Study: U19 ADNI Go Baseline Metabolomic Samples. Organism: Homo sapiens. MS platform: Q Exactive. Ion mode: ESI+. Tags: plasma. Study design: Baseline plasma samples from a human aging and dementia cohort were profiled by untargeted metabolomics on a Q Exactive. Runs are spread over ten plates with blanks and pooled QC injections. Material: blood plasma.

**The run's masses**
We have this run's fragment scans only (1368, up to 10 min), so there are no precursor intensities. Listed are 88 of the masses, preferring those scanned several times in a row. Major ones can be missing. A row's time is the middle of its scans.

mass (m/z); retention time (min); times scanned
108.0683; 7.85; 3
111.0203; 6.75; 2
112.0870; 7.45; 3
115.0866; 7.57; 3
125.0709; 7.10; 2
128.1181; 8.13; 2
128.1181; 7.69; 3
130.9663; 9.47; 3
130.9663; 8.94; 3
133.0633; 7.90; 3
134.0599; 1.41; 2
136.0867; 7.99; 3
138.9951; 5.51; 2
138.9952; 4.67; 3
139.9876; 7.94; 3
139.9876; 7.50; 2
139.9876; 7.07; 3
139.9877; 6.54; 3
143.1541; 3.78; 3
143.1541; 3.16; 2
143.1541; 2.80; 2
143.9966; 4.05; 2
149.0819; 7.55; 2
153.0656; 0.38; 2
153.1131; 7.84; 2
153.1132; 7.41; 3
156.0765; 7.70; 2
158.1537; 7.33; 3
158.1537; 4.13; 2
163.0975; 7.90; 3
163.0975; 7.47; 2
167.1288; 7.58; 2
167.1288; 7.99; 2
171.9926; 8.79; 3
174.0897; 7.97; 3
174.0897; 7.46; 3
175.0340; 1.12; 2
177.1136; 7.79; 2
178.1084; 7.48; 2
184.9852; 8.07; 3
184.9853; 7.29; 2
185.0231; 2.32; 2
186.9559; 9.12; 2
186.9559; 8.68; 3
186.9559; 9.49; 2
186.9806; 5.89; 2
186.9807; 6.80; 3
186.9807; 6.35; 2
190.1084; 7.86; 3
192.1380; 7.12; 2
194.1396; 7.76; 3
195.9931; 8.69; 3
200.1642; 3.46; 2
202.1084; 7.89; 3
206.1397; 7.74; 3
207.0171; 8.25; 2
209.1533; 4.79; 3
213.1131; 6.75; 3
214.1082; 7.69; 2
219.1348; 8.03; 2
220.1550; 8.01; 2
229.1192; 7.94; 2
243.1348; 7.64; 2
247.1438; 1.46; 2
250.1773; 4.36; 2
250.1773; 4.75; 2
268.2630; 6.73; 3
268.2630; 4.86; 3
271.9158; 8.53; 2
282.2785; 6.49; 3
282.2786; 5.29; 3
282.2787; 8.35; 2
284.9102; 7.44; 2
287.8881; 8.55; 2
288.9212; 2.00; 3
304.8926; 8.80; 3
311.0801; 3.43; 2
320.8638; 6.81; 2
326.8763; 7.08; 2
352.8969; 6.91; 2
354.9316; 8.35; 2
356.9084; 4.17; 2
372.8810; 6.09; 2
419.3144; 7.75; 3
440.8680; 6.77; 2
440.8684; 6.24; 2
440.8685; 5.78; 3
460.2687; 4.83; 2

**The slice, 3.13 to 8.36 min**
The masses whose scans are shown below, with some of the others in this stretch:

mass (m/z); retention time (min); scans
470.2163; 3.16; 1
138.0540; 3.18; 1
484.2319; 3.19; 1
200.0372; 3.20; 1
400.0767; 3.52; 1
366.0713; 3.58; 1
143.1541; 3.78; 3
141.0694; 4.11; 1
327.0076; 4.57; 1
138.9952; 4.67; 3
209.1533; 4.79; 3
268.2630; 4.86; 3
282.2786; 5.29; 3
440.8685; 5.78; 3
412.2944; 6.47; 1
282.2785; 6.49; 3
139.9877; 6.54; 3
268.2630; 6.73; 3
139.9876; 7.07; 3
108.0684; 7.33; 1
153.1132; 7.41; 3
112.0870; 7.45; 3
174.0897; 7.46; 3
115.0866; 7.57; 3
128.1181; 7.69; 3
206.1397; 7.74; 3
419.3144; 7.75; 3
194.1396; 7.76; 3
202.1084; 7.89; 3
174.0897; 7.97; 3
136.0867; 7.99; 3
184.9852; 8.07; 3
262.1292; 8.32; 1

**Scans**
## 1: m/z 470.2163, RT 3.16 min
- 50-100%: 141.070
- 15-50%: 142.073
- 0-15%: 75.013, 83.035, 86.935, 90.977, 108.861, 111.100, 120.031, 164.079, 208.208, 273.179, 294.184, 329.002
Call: Neutral losses: C6H8O6 to 294.184. Small ions: 141.070 C11H9+.

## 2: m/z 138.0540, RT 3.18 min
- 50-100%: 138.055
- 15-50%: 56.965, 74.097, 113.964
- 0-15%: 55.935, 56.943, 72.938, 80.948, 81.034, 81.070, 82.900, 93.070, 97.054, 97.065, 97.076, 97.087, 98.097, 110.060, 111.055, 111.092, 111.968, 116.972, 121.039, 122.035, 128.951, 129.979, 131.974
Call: Small ions: 122.035 C5H4N3O+, 110.060 C6H8NO+.

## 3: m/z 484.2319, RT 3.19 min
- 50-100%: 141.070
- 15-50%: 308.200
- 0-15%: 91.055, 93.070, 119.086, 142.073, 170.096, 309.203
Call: [M+H]+ of C27H33NO7; a weak lead is CN(CC=CC#CC(C)(C)COC1OC(C(=O)O)C(O)C(O)C1O)Cc1cccc2ccccc12 or something close to it.
Annotated peaks:
  119.086 = C9H11+
  141.070 = C11H9+
  308.200 = C21H26NO+

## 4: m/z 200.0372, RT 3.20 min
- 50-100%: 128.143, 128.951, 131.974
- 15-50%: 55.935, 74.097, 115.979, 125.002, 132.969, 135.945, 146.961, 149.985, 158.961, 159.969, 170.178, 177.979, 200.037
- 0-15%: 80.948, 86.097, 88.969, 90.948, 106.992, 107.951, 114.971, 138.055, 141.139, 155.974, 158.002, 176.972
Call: Reads as inorganic or metal-containing ion.

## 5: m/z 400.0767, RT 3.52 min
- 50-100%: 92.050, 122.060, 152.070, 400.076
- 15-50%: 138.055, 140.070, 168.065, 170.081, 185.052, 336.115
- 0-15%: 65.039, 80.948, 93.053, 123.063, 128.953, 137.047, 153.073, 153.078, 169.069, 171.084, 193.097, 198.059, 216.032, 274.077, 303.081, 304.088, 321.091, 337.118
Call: Likely COc1ccnc(CS(=O)(=O)c2nc3ccc(OC(F)F)cc3[nH]2)c1OC (C16H15F2N3O5S, [M+H]+). Class: Benzimidazoles.
Annotated peaks:
  122.060 = C7H8NO+
  138.055 = C7H8NO2+ (*c1nccc(OC)c1OC)
  140.070 = C7H10NO2+ (*c1nccc(OC)c1OC)
  152.070 = C8H10NO2+ (*Cc1nccc(OC)c1OC)
  216.032 = C8H10NO4S+ (*S(=O)(=O)Cc1nccc(OC)c1OC)
  304.088 = C15H12F2N3O2+ loss of CH4O3S
  336.115 = C16H16F2N3O3+ loss of O2S
  400.076 = C16H16F2N3O5S+ precursor
Possible structures for C16H15F2N3O5S [M+H]+ (probability):
  COc1ccnc(CS(=O)(=O)c2nc3ccc(OC(F)F)cc3[nH]2)c1OC, p=0.81
  not listed, p=0.19

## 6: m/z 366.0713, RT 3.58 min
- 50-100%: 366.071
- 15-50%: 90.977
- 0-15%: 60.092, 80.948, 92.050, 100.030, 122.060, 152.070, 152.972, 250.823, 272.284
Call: Composition C16H14F2N3O3S+; not identified further. Class: Benzimidazoles.
Annotated peaks:
  100.030 = C3H3FN3+
  122.060 = C7H8NO+
  152.070 = C8H10NO2+
  366.071 = C16H14F2N3O3S+ precursor

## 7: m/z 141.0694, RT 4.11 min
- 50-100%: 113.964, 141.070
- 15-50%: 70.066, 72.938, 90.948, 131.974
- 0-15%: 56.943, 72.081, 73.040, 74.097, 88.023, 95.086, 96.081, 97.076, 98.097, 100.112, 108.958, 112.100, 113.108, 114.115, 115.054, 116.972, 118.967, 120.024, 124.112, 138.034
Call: No confident match or formula.

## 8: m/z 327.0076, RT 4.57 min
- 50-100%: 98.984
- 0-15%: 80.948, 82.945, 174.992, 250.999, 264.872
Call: Composition C9H19Cl3O4P+; not identified further. This scan alone may not settle the call.

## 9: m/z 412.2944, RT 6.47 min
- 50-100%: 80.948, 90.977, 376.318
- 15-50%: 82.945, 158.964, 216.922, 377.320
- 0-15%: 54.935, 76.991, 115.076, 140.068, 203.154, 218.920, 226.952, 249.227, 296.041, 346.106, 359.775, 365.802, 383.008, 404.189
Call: Neutral losses: HCl to 376.318. Small ions: 115.076 C6H11O2+.

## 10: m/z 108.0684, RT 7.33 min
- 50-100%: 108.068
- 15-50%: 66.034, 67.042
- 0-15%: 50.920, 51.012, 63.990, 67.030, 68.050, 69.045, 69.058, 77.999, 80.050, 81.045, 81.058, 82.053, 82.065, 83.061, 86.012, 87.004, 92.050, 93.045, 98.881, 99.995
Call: Neutral losses: HCN to 81.058. Small ions: 93.045 C5H5N2+, 92.050 C6H6N+, 81.045 C4H5N2+.

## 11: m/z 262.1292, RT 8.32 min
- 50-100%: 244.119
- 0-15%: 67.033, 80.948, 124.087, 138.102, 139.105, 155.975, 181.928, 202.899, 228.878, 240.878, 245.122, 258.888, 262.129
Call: Tentative composition C12H16N5O2+.
Annotated peaks:
  124.087 = C6H10N3+
  138.102 = C7H12N3+
  244.119 = C12H14N5O+ loss of H2O
  262.129 = C12H16N5O2+ precursor

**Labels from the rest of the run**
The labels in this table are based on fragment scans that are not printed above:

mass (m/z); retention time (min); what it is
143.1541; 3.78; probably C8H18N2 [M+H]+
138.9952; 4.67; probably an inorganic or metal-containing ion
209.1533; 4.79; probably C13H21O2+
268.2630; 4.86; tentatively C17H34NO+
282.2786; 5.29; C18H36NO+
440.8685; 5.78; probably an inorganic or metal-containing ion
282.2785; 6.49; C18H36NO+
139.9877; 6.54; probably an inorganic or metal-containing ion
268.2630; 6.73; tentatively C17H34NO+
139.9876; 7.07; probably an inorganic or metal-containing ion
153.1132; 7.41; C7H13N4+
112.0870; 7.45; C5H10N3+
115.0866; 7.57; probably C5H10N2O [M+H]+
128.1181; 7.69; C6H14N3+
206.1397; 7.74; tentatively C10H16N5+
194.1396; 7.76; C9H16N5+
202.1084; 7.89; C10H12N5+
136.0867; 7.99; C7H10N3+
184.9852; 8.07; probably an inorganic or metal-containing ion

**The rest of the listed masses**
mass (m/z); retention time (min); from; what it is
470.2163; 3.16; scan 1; unknown
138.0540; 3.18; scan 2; unknown
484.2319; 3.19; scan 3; tentatively CN(CC=CC#CC(C)(C)COC1OC(C(=O)O)C(O)C(O)C1O)Cc1cccc2ccccc12 or an isomer, C27H33NO7 [M+H]+
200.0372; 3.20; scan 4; probably an inorganic or metal-containing ion
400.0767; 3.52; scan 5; likely COc1ccnc(CS(=O)(=O)c2nc3ccc(OC(F)F)cc3[nH]2)c1OC, C16H15F2N3O5S [M+H]+
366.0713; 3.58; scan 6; C16H14F2N3O3S+
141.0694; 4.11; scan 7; unknown
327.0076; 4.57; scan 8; probably C9H19Cl3O4P+
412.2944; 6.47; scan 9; unknown
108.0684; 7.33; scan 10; unknown
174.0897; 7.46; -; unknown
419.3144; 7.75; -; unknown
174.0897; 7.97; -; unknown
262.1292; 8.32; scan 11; tentatively C12H16N5O2+